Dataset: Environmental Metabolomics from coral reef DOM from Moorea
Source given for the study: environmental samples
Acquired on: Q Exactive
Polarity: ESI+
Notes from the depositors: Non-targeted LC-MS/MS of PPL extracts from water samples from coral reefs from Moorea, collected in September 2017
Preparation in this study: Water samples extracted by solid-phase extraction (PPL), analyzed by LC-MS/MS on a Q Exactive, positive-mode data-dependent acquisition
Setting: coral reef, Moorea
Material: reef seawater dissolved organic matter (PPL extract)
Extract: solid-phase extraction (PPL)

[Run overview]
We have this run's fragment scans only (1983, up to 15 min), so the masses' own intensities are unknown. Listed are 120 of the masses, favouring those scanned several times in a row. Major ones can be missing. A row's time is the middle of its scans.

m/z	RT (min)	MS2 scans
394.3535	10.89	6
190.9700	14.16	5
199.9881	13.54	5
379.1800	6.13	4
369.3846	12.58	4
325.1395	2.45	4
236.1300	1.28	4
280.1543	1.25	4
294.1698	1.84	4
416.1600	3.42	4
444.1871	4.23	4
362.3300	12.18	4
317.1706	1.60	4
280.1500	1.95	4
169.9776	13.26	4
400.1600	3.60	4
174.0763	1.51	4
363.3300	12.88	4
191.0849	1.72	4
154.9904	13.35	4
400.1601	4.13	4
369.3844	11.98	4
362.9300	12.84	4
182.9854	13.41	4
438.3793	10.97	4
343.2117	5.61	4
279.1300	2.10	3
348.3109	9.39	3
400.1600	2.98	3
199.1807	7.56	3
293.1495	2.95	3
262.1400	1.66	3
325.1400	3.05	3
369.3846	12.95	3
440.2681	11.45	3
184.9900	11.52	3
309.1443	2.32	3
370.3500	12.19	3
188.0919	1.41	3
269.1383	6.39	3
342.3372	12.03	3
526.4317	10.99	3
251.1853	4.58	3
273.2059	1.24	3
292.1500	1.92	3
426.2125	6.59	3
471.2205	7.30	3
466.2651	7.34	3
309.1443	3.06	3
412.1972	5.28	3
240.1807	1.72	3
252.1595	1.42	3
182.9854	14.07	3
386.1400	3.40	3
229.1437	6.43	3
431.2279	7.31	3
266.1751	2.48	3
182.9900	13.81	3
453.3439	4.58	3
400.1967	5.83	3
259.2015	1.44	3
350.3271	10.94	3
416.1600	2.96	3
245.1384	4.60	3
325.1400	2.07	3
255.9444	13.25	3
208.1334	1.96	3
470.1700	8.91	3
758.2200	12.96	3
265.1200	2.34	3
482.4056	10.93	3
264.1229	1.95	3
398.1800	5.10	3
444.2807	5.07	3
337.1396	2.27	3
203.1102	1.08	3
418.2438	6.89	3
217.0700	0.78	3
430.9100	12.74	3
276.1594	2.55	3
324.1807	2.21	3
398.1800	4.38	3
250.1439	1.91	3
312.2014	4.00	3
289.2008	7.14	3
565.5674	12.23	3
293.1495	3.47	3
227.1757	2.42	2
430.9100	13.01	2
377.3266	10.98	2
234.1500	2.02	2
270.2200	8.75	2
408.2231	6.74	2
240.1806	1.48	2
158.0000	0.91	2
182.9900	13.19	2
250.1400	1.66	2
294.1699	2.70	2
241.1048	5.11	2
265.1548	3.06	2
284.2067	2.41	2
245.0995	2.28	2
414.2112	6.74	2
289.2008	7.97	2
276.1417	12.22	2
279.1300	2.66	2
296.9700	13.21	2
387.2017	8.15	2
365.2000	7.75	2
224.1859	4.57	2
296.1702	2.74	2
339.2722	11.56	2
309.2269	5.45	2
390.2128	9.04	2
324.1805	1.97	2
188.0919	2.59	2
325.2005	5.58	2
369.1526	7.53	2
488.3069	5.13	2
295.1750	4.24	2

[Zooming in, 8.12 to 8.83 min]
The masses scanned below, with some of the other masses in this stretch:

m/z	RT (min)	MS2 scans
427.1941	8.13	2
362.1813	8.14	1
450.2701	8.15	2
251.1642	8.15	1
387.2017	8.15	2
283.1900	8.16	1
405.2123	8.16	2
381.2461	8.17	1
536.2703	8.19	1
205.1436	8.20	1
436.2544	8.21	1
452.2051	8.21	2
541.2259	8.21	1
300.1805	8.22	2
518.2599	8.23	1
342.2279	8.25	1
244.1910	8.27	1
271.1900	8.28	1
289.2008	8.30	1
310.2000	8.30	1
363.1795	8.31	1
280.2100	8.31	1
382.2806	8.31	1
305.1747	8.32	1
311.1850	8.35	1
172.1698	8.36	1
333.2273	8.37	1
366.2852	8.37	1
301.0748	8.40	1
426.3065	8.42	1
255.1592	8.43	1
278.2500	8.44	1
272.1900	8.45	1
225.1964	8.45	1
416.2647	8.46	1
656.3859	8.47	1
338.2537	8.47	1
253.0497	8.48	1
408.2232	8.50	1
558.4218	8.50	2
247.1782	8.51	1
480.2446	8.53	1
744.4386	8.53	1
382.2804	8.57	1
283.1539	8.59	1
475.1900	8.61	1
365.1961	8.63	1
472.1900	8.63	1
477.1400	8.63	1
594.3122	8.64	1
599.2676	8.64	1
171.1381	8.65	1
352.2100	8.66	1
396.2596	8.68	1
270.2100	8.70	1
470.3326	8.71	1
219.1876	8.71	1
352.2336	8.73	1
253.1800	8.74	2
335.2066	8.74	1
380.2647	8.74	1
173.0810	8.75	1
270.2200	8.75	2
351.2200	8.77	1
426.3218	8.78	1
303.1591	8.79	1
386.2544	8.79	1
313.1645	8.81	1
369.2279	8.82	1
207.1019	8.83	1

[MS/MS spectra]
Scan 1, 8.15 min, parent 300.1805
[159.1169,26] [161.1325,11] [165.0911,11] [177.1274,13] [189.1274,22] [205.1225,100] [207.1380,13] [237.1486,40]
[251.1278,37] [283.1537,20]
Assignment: Likely formula C15H22O5 ([M+NH4]+, ion C15H26NO5+).
Peaks:
  283.1537 C15H23O5+ (NH3 lost)
  251.1278 C14H19O4+
  237.1486 C14H21O3+ (CH5NO2 lost)
  207.1380 C13H19O2+ (C2H7NO3 lost)
  205.1225 C13H17O2+
  189.1274 C13H17O+
  177.1274 C12H17O+ (C3H9NO4 lost)
  165.0911 C10H13O2+ (C5H13NO3 lost)
  161.1325 C12H17+ (C3H9NO5 lost)
  159.1169 C12H15+

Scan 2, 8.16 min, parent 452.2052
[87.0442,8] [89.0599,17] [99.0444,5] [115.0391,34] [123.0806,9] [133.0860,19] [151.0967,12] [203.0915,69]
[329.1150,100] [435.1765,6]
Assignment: Fragments with one fitting formula: 151.0967 C6H15O4+, 133.0860 C6H13O3+, 123.0806 C8H11O+, 115.0391 C5H7O3+, 89.0599 C4H9O2+, 87.0442 C4H7O2+. Commonly read as 133.0860 (polyethylene glycol unit), 89.0599 (polyethylene glycol unit), though other structures fit. No confident formula. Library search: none.

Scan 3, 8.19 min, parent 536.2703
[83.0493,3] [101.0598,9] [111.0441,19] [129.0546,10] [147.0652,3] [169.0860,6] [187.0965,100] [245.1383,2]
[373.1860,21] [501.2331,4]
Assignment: Likely formula C24H38O12 ([M+NH4]+, ion C24H42NO12+). Class: Carboxylic acids and derivatives.
Peaks:
  373.1860 C18H29O8+ (C6H13NO4 lost)
  187.0965 C9H15O4+
  169.0860 C9H13O3+
  129.0546 C6H9O3+
  111.0441 C6H7O2+
  101.0598 C5H9O2+

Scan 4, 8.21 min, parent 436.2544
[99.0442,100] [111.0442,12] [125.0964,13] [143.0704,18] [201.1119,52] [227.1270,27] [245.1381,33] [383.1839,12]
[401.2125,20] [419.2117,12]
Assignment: Likely formula C20H34O9 ([M+NH4]+, ion C20H38NO9+).
Peaks:
  245.1381 C12H21O5+ (C8H17NO4 lost)
  227.1270 C12H19O4+
  201.1119 C10H17O4+
  143.0704 C7H11O3+
  125.0964 C8H13O+
  111.0442 C6H7O2+
  99.0442 C5H7O2+

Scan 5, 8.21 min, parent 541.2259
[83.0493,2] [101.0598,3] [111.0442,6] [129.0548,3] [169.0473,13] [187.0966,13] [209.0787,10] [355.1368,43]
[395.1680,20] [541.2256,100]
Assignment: Elutes with scan 3, and the two masses fit one molecule, C24H38O12, as [M+NH4]+ there and [M+Na]+ here. That would make the ion C24H38NaO12+.
Peaks:
  541.2256 C24H38NaO12+ (precursor)
  395.1680 C18H28NaO8+ (C6H10O4 lost)
  355.1368 C15H24NaO8+ (C9H14O4 lost)
  209.0787 C9H14NaO4+
  187.0966 C9H15O4+
  169.0473 C6H10NaO4+
  129.0548 C6H9O3+
  111.0442 C6H7O2+
  101.0598 C5H9O2+

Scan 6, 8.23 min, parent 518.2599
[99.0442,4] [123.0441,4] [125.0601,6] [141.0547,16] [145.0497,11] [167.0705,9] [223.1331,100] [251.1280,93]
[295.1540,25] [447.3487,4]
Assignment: Ion formula probably C24H40NO11+.
Peaks:
  295.1540 C16H23O5+
  251.1280 C14H19O4+
  223.1331 C13H19O3+
  167.0705 C9H11O3+
  145.0497 C6H9O4+
  141.0547 C7H9O3+
  125.0601 C7H9O2+
  99.0442 C5H7O2+

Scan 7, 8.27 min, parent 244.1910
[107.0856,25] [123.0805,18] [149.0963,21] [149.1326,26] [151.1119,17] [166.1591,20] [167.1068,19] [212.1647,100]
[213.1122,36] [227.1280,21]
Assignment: Ion formula C13H26NO3+; adduct and structure open.
Peaks:
  212.1647 C12H22NO2+ (CH4O lost)
  167.1068 C10H15O2+
  166.1591 C11H20N+ (C2H6O3 lost)
  151.1119 C10H15O+
  149.1326 C11H17+
  149.0963 C10H13O+
  123.0805 C8H11O+
  107.0856 C8H11+

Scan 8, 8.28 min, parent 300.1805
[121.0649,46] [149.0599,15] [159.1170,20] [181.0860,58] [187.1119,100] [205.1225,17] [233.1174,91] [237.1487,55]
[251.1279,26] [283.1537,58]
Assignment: Likely formula C15H22O5 ([M+NH4]+, ion C15H26NO5+).
Peaks:
  283.1537 C15H23O5+ (NH3 lost)
  251.1279 C14H19O4+
  237.1487 C14H21O3+ (CH5NO2 lost)
  233.1174 C14H17O3+
  205.1225 C13H17O2+
  187.1119 C13H15O+
  181.0860 C10H13O3+ (C5H13NO2 lost)
  159.1170 C12H15+
  149.0599 C9H9O2+
  121.0649 C8H9O+ (C7H17NO4 lost)

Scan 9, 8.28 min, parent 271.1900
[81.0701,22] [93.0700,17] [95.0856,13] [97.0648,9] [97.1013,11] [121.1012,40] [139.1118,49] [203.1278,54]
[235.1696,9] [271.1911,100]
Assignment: Ion formula C15H27O4+; adduct and structure open.
Peaks:
  271.1911 C15H27O4+ (precursor)
  235.1696 C15H23O2+ (2 H2O lost)
  203.1278 C10H19O4+ (C5H8 lost)
  139.1118 C9H15O+ (C6H12O3 lost)
  121.1012 C9H13+ (C6H14O4 lost)
  97.1013 C7H13+ (C8H14O4 lost)
  97.0648 C6H9O+ (C9H18O3 lost)
  95.0856 C7H11+ (C8H16O4 lost)
  93.0700 C7H9+ (C8H18O4 lost)
  81.0701 C6H9+ (C9H18O4 lost)

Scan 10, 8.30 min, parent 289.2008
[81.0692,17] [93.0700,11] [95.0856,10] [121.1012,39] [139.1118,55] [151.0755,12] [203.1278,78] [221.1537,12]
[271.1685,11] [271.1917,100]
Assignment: Likely formula C15H28O5 ([M+H]+, ion C15H29O5+).
Candidates for C15H28O5 [M+H]+, with the chance of each:
  neopentyl glycol sebacate, CC(C)(CO)COC(=O)CCCCCCCCC(=O)O 0.50
  10-(5-hydroxypentoxy)-10-oxodecanoic acid, O=C(O)CCCCCCCCC(=O)OCCCCCO 0.04
  10-(4-hydroxypentoxy)-10-oxodecanoic acid, CC(O)CCCOC(=O)CCCCCCCCC(=O)O 0.04
  not listed 0.42
Peaks:
  221.1537 C14H21O2+
  203.1278 C10H19O4+ (C5H10O lost)
  151.0755 C9H11O2+
  139.1118 C9H15O+ (C6H14O4 lost)
  121.1012 C9H13+
  95.0856 C7H11+ (C8H18O5 lost)
  93.0700 C7H9+
  81.0692 C6H9+

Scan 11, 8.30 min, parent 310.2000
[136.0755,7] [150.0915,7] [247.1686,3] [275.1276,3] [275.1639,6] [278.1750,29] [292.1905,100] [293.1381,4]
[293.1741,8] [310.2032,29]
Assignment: Ion formula C17H28NO4+; adduct and structure open.
Peaks:
  310.2032 C17H28NO4+ (precursor)
  293.1741 C17H25O4+ (NH3 lost)
  292.1905 C17H26NO3+ (H2O lost)
  278.1750 C16H24NO3+ (CH4O lost)
  275.1639 C17H23O3+ (H2O + NH3 lost)
  150.0915 C9H12NO+ (C8H16O3 lost)
  136.0755 C8H10NO+ (C9H18O3 lost)

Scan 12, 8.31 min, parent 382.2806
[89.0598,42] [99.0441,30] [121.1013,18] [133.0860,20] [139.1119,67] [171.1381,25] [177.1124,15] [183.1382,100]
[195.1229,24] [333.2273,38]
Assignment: Likely formula C18H36O7 ([M+NH4]+, ion C18H40NO7+). Class: Fatty Acyls.
Peaks:
  333.2273 C17H33O6+
  195.1229 C8H19O5+ (C10H21NO2 lost)
  183.1382 C11H19O2+
  177.1124 C8H17O4+
  171.1381 C10H19O2+
  139.1119 C9H15O+
  133.0860 C6H13O3+
  121.1013 C9H13+
  99.0441 C5H7O2+
  89.0598 C4H9O2+

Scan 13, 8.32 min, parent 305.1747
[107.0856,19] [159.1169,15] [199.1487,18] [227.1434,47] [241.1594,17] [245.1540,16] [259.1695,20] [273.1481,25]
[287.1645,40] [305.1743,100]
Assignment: Likely formula C18H24O4 ([M+H]+, ion C18H25O4+).
Peaks:
  305.1743 C18H25O4+ (precursor)
  287.1645 C18H23O3+ (H2O lost)
  273.1481 C17H21O3+ (CH4O lost)
  259.1695 C17H23O2+ (CH2O2 lost)
  245.1540 C16H21O2+ (C2H4O2 lost)
  241.1594 C17H21O+ (CH2O2 + H2O lost)
  227.1434 C16H19O+ (C2H6O3 lost)
  199.1487 C15H19+ (C3H6O4 lost)
  159.1169 C12H15+ (C6H10O4 lost)
  107.0856 C8H11+ (C10H14O4 lost)

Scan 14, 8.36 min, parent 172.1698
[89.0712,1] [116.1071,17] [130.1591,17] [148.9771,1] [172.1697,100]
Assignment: Likely formula C10H21NO ([M+H]+, ion C10H22NO+). Class: Carboxylic acids and derivatives.
Candidates for C10H21NO [M+H]+, with the chance of each:
  N,N-Dibutylacetamide, CCCCN(CCCC)C(C)=O 0.17
  not listed 0.83
Peaks:
  172.1697 C10H22NO+ (precursor)
  130.1591 C8H20N+ (C2H2O lost)
  116.1071 C6H14NO+ (C4H8 lost)

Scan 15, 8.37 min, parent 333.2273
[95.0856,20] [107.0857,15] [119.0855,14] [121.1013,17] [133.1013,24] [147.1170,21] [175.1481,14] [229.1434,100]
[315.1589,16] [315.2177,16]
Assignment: Ion formula probably C17H33O6+.
Peaks:
  315.2177 C17H31O5+ (H2O lost)
  229.1434 C12H21O4+ (C5H12O2 lost)
  175.1481 C13H19+
  147.1170 C11H15+
  133.1013 C10H13+
  121.1013 C9H13+
  119.0855 C9H11+
  107.0857 C8H11+
  95.0856 C7H11+

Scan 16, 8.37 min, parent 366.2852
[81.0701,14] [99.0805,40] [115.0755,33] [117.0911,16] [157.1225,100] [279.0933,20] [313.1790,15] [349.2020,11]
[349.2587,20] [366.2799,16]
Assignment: Likely formula C18H36O6 ([M+NH4]+, ion C18H40NO6+).
Peaks:
  349.2587 C18H37O6+ (NH3 lost)
  157.1225 C9H17O2+
  117.0911 C6H13O2+
  115.0755 C6H11O2+
  99.0805 C6H11O+
  81.0701 C6H9+

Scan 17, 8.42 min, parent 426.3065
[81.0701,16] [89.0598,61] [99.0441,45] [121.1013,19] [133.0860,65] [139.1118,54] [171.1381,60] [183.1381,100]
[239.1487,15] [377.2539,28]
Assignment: Likely formula C20H40O8 ([M+NH4]+, ion C20H44NO8+).
Candidates for C20H40O8 [M+NH4]+, with the chance of each:
  COC(=O)CCCCCCCCOCCOCCOCCOCCOCCO (in silico) 0.13
  not listed 0.87
Peaks:
  377.2539 C19H37O7+
  239.1487 C10H23O6+ (C10H21NO2 lost)
  183.1381 C11H19O2+
  171.1381 C10H19O2+
  139.1118 C9H15O+
  133.0860 C6H13O3+
  121.1013 C9H13+
  99.0441 C5H7O2+
  89.0598 C4H9O2+
  81.0701 C6H9+

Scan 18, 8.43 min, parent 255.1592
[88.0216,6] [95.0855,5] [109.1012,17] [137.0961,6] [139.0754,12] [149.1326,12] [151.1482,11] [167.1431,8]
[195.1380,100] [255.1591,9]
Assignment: Ion formula C14H23O4+; adduct and structure open.
Peaks:
  255.1591 C14H23O4+ (precursor)
  195.1380 C12H19O2+ (C2H4O2 lost)
  167.1431 C11H19O+ (C3H4O3 lost)
  151.1482 C11H19+ (C3H4O4 lost)
  149.1326 C11H17+ (C3H6O4 lost)
  139.0754 C8H11O2+ (C6H12O2 lost)
  137.0961 C9H13O+ (C5H10O3 lost)
  109.1012 C8H13+ (C6H10O4 lost)
  95.0855 C7H11+ (C7H12O4 lost)

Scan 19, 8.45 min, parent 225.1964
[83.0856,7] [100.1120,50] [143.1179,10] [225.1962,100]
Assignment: C13H24N2O, seen as [M+H]+; assigned to Dicyclohexylurea, O=C(NC1CCCCC1)NC1CCCCC1. Class: Organic carbonic acids and derivatives.
Candidates for C13H24N2O [M+H]+, with the chance of each:
  Dicyclohexylurea, O=C(NC1CCCCC1)NC1CCCCC1 0.98
  not listed 0.02
Peaks:
  225.1962 C13H25N2O+ (precursor)
  143.1179 C7H15N2O+ (piece *NC(=O)NC1CCCCC1)
  100.1120 C6H14N+ (piece *NC1CCCCC1)
  83.0856 C6H11+ (piece *C1CCCCC1)

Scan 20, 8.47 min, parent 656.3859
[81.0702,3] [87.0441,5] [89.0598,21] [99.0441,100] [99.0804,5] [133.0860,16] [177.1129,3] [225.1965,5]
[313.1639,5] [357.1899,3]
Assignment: Likely formula C30H54O14 ([M+NH4]+, ion C30H58NO14+). Class: Carboxylic acids and derivatives.
Peaks:
  313.1639 C16H25O6+
  133.0860 C6H13O3+
  99.0804 C6H11O+
  99.0441 C5H7O2+
  89.0598 C4H9O2+
  87.0441 C4H7O2+

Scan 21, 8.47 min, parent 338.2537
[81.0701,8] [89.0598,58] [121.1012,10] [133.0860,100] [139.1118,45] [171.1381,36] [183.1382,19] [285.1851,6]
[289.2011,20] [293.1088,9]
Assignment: Likely formula C16H32O6 ([M+NH4]+, ion C16H36NO6+). Class: Fatty Acyls.
Peaks:
  289.2011 C15H29O5+
  183.1382 C11H19O2+
  171.1381 C10H19O2+
  139.1118 C9H15O+
  133.0860 C6H13O3+
  121.1012 C9H13+
  89.0598 C4H9O2+
  81.0701 C6H9+

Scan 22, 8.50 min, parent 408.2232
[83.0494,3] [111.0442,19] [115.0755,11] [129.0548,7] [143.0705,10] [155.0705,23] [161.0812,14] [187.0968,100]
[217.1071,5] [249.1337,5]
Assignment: Likely formula C18H30O9 ([M+NH4]+, ion C18H34NO9+). Class: Carboxylic acids and derivatives.
Candidates for C18H30O9 [M+NH4]+, with the chance of each:
  COC(=O)CCCCC(=O)OCCOCCOC(=O)CCCCC(=O)OC (in silico) 0.16
  CCCC(C(=O)OC)C(=O)OCCOCCOC(=O)C(CCC)C(=O)OC 0.05
  COC(=O)C(C(=O)OCCOCCOC(=O)C(C(=O)OC)C(C)C)C(C)C 0.05
  not listed 0.74
Peaks:
  249.1337 C11H21O6+ (C7H13NO3 lost)
  217.1071 C10H17O5+ (C8H17NO4 lost)
  187.0968 C9H15O4+
  161.0812 C7H13O4+
  155.0705 C8H11O3+
  143.0705 C7H11O3+
  129.0548 C6H9O3+
  115.0755 C6H11O2+
  111.0442 C6H7O2+

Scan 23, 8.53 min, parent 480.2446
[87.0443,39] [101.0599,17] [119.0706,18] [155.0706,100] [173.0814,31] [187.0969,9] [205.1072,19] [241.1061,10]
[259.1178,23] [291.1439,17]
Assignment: Likely formula C21H34O11 ([M+NH4]+, ion C21H38NO11+). Class: Carboxylic acids and derivatives.
Candidates for C21H34O11 [M+NH4]+, with the chance of each:
  COC(=O)CC(C)OC(=O)CC(C)OC(=O)CC(C)OC(=O)CC(C)OC(=O)CC(C)O (in silico) 0.18
  not listed 0.82
Peaks:
  291.1439 C13H23O7+ (C8H15NO4 lost)
  259.1178 C12H19O6+
  205.1072 C9H17O5+
  187.0969 C9H15O4+
  173.0814 C8H13O4+
  155.0706 C8H11O3+
  119.0706 C5H11O3+
  101.0599 C5H9O2+
  87.0443 C4H7O2+

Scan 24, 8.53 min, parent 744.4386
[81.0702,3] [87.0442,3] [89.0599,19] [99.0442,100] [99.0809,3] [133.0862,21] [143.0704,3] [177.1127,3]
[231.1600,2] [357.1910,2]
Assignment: Likely formula C34H62O16 ([M+NH4]+, ion C34H66NO16+).
Peaks:
  133.0862 C6H13O3+
  99.0442 C5H7O2+
  89.0599 C4H9O2+

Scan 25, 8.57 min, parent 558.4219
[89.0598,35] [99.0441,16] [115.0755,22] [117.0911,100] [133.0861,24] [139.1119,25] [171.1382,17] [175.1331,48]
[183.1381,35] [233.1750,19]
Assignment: Likely formula C27H56O10 ([M+NH4]+, ion C27H60NO10+). Class: Organooxygen compounds.
Peaks:
  233.1750 C12H25O4+
  183.1381 C11H19O2+
  175.1331 C9H19O3+
  171.1382 C10H19O2+
  139.1119 C9H15O+
  133.0861 C6H13O3+
  117.0911 C6H13O2+
  115.0755 C6H11O2+
  99.0441 C5H7O2+
  89.0598 C4H9O2+

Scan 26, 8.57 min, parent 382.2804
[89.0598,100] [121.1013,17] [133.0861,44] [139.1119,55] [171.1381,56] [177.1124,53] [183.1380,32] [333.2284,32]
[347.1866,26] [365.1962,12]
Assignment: Likely formula C18H36O7 ([M+NH4]+, ion C18H40NO7+).
Peaks:
  183.1380 C11H19O2+
  177.1124 C8H17O4+
  171.1381 C10H19O2+
  139.1119 C9H15O+
  133.0861 C6H13O3+
  121.1013 C9H13+
  89.0598 C4H9O2+

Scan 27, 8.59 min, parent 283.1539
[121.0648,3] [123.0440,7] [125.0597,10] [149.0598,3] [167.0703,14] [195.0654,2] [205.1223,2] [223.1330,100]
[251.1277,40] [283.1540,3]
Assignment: Likely formula C15H22O5 ([M+H]+, ion C15H23O5+).
Peaks:
  283.1540 C15H23O5+ (precursor)
  251.1277 C14H19O4+ (CH4O lost)
  223.1330 C13H19O3+ (C2H4O2 lost)
  167.0703 C9H11O3+ (C6H12O2 lost)
  125.0597 C7H9O2+ (C8H14O3 lost)
  123.0440 C7H7O2+ (C8H16O3 lost)

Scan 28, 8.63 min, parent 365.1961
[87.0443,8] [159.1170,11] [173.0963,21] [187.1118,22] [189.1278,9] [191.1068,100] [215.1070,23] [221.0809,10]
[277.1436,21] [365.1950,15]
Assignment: Likely formula C20H28O6 ([M+H]+, ion C20H29O6+).
Peaks:
  365.1950 C20H29O6+ (precursor)
  277.1436 C16H21O4+ (C4H8O2 lost)
  221.0809 C12H13O4+ (C8H16O2 lost)
  215.1070 C14H15O2+ (C6H14O4 lost)
  191.1068 C12H15O2+ (C8H14O4 lost)
  189.1278 C13H17O+ (C7H12O5 lost)
  187.1118 C13H15O+ (C7H14O5 lost)
  173.0963 C12H13O+ (C8H16O5 lost)
  159.1170 C12H15+
  87.0443 C4H7O2+

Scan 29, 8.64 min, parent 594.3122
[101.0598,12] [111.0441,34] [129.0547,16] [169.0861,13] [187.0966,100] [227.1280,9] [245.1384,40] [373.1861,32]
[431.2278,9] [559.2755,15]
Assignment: Likely formula C27H44O13 ([M+NH4]+, ion C27H48NO13+). Class: Carboxylic acids and derivatives.
Peaks:
  559.2755 C27H43O12+ (H2O + NH3 lost)
  431.2278 C21H35O9+ (C6H13NO4 lost)
  373.1861 C18H29O8+
  245.1384 C12H21O5+
  227.1280 C12H19O4+
  187.0966 C9H15O4+
  169.0861 C9H13O3+
  129.0547 C6H9O3+
  111.0441 C6H7O2+
  101.0598 C5H9O2+

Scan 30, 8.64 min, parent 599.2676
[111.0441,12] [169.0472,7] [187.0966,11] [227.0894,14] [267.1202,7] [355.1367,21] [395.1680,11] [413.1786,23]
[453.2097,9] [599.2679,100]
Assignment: Appears at about the same time as scan 29, and together they fit one molecule, C27H44O13, as [M+NH4]+ there and [M+Na]+ here. The ion is then C27H44NaO13+.
Peaks:
  599.2679 C27H44NaO13+ (precursor)
  453.2097 C21H34NaO9+ (C6H10O4 lost)
  413.1786 C18H30NaO9+ (C9H14O4 lost)
  395.1680 C18H28NaO8+
  355.1367 C15H24NaO8+
  267.1202 C12H20NaO5+
  227.0894 C9H16NaO5+
  187.0966 C9H15O4+
  169.0472 C6H10NaO4+
  111.0441 C6H7O2+

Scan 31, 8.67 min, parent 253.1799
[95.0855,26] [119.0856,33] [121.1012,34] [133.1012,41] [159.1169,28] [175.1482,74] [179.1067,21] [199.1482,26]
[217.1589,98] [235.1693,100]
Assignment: Ion formula C15H25O3+; adduct and structure open.
Peaks:
  235.1693 C15H23O2+ (H2O lost)
  217.1589 C15H21O+ (2 H2O lost)
  199.1482 C15H19+ (3 H2O lost)
  179.1067 C11H15O2+ (C4H10O lost)
  175.1482 C13H19+ (C2H6O3 lost)
  159.1169 C12H15+
  133.1012 C10H13+ (C5H12O3 lost)
  121.1012 C9H13+ (C6H12O3 lost)
  119.0856 C9H11+ (C6H14O3 lost)
  95.0855 C7H11+ (C8H14O3 lost)

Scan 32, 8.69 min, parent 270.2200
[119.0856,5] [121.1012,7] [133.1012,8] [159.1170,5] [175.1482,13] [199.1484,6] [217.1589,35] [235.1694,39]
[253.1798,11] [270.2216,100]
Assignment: Fragments with one fitting formula: 159.1170 C12H15+, 133.1012 C10H13+, 121.1012 C9H13+, 119.0856 C9H11+. No confident formula. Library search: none.

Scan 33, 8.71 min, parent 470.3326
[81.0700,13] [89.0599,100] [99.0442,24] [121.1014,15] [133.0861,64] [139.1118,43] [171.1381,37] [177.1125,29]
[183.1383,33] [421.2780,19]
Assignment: Likely formula C22H44O9 ([M+NH4]+, ion C22H48NO9+).
Peaks:
  183.1383 C11H19O2+
  177.1125 C8H17O4+
  171.1381 C10H19O2+
  139.1118 C9H15O+
  133.0861 C6H13O3+
  121.1014 C9H13+
  99.0442 C5H7O2+
  89.0599 C4H9O2+
  81.0700 C6H9+

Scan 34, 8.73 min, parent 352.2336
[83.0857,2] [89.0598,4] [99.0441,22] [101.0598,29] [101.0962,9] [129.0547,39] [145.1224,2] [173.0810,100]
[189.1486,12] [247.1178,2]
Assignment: Likely formula C16H30O7 ([M+NH4]+, ion C16H34NO7+).
Candidates for C16H30O7 [M+NH4]+, with the chance of each:
  CCCCOCCOCCOCCOC(=O)CCCC(=O)OC (in silico) 0.18
  not listed 0.82
Peaks:
  189.1486 C10H21O3+ (C6H13NO4 lost)
  173.0810 C8H13O4+
  129.0547 C6H9O3+
  101.0962 C6H13O+
  101.0598 C5H9O2+
  99.0441 C5H7O2+
  89.0598 C4H9O2+

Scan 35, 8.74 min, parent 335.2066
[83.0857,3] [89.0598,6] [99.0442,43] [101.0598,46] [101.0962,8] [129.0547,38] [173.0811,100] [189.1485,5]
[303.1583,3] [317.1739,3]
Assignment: Comes out with scan 34, and together they fit one molecule, C16H30O7, as [M+NH4]+ there and [M+H]+ here. That would make the ion C16H31O7+.
Candidates for C16H30O7 [M+H]+, with the chance of each:
  CCCCOCCOCCOCCOC(=O)CCCC(=O)OC (in silico) 0.15
  not listed 0.85
Peaks:
  189.1485 C10H21O3+ (C6H10O4 lost)
  173.0811 C8H13O4+ (C8H18O3 lost)
  129.0547 C6H9O3+
  101.0962 C6H13O+
  101.0598 C5H9O2+
  99.0442 C5H7O2+
  89.0598 C4H9O2+

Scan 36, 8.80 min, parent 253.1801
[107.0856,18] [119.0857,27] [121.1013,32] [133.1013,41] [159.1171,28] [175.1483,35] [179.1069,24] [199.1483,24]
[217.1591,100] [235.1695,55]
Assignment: Ion formula C15H25O3+; adduct and structure open.
Peaks:
  235.1695 C15H23O2+ (H2O lost)
  217.1591 C15H21O+ (2 H2O lost)
  199.1483 C15H19+ (3 H2O lost)
  179.1069 C11H15O2+ (C4H10O lost)
  175.1483 C13H19+ (C2H6O3 lost)
  159.1171 C12H15+
  133.1013 C10H13+ (C5H12O3 lost)
  121.1013 C9H13+ (C6H12O3 lost)
  119.0857 C9H11+ (C6H14O3 lost)
  107.0856 C8H11+ (C7H14O3 lost)

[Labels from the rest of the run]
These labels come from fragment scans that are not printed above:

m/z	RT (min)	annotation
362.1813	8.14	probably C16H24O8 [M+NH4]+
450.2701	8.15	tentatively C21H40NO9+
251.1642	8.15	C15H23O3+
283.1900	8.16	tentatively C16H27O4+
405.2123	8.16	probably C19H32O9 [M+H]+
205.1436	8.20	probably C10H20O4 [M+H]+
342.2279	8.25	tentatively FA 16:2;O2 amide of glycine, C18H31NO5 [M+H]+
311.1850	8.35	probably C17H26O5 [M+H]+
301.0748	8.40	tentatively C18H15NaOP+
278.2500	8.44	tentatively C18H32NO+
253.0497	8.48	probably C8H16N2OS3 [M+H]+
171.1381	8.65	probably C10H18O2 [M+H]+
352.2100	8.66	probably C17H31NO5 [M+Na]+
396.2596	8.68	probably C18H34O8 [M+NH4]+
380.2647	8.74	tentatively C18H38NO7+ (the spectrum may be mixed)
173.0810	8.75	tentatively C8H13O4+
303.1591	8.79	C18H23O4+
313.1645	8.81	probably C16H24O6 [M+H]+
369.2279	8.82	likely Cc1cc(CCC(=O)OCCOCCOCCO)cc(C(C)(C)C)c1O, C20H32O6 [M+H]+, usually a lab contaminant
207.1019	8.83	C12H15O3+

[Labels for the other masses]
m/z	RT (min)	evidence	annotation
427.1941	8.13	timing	probably [M+Na]+ of the molecule that gives 405.2123 (C19H32O9)
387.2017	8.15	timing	probably [M+H-H2O]+ of the molecule that gives 405.2123 (C19H32O9)
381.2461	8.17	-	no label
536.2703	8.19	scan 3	probably C24H38O12 [M+NH4]+
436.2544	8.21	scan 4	probably C20H34O9 [M+NH4]+
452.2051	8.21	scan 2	no label
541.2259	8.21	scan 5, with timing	probably [M+Na]+ of the molecule that gives 536.2703 (C24H38O12)
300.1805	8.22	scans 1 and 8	probably C15H22O5 [M+NH4]+
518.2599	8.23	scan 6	tentatively C24H40NO11+
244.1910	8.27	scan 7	C13H26NO3+
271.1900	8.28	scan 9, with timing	probably [M+H-H2O]+ of the molecule that gives 289.2008 (C15H28O5)
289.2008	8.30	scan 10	probably C15H28O5 [M+H]+
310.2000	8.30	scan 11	C17H28NO4+
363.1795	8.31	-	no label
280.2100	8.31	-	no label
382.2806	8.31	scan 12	probably C18H36O7 [M+NH4]+
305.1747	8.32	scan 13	probably C18H24O4 [M+H]+
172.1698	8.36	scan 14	probably C10H21NO [M+H]+
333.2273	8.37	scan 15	tentatively C17H33O6+
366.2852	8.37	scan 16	probably C18H36O6 [M+NH4]+
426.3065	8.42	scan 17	probably C20H40O8 [M+NH4]+
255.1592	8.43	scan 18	C14H23O4+
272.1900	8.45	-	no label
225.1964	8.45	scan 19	Dicyclohexylurea, C13H24N2O [M+H]+, usually a lab contaminant
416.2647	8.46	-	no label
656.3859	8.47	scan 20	probably C30H54O14 [M+NH4]+
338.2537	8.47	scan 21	probably C16H32O6 [M+NH4]+
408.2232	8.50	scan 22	probably C18H30O9 [M+NH4]+
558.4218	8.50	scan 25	probably C27H56O10 [M+NH4]+
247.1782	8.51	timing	probably [M+Na]+ of the molecule that gives 225.1964 (Dicyclohexylurea), usually a lab contaminant
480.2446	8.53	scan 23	probably C21H34O11 [M+NH4]+
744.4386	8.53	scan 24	probably C34H62O16 [M+NH4]+
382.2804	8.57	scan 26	probably C18H36O7 [M+NH4]+
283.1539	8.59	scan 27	probably C15H22O5 [M+H]+
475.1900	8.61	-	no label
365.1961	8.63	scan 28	probably C20H28O6 [M+H]+
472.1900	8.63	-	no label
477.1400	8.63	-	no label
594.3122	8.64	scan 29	probably C27H44O13 [M+NH4]+
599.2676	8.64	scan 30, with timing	probably [M+Na]+ of the molecule that gives 594.3122 (C27H44O13)
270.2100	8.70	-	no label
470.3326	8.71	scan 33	probably C22H44O9 [M+NH4]+
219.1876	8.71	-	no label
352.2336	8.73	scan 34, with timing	probably [M+NH4]+ of the molecule that gives 335.2066 (C16H30O7)
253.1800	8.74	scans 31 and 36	C15H25O3+
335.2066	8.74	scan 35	probably C16H30O7 [M+H]+
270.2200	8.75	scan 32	no label
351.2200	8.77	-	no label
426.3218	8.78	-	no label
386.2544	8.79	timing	probably [M+NH4]+ of the molecule that gives 369.2279 (likely Cc1cc(CCC(=O)OCCOCCOCCO)cc(C(C)(C)C)c1O), usually a lab contaminant

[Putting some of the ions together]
- At 8.16 min, 3 masses probably come from one molecule, C19H32O9: 405.2123 [M+H]+, 427.1941 [M+Na]+ and 387.2017 [M+H-H2O]+.
- At 8.19 min, 2 masses probably come from one molecule, C24H38O12: 536.2703 [M+NH4]+ and 541.2259 [M+Na]+.
- At 8.30 min, 2 masses probably come from one molecule, C15H28O5: 289.2008 [M+H]+ and 271.1900 [M+H-H2O]+.
- At 8.45 min, 2 masses probably come from one molecule, Dicyclohexylurea (C13H24N2O), usually a lab contaminant: 225.1964 [M+H]+ and 247.1782 [M+Na]+.
- At 8.64 min, 2 masses probably come from one molecule, C27H44O13: 594.3122 [M+NH4]+ and 599.2676 [M+Na]+.
- At 8.74 min, 2 masses probably come from one molecule, C16H30O7: 335.2066 [M+H]+ and 352.2336 [M+NH4]+.
- At 8.82 min, 2 masses probably come from one molecule, likely Cc1cc(CCC(=O)OCCOCCOCCO)cc(C(C)(C)C)c1O (C20H32O6), usually a lab contaminant: 369.2279 [M+H]+ and 386.2544 [M+NH4]+.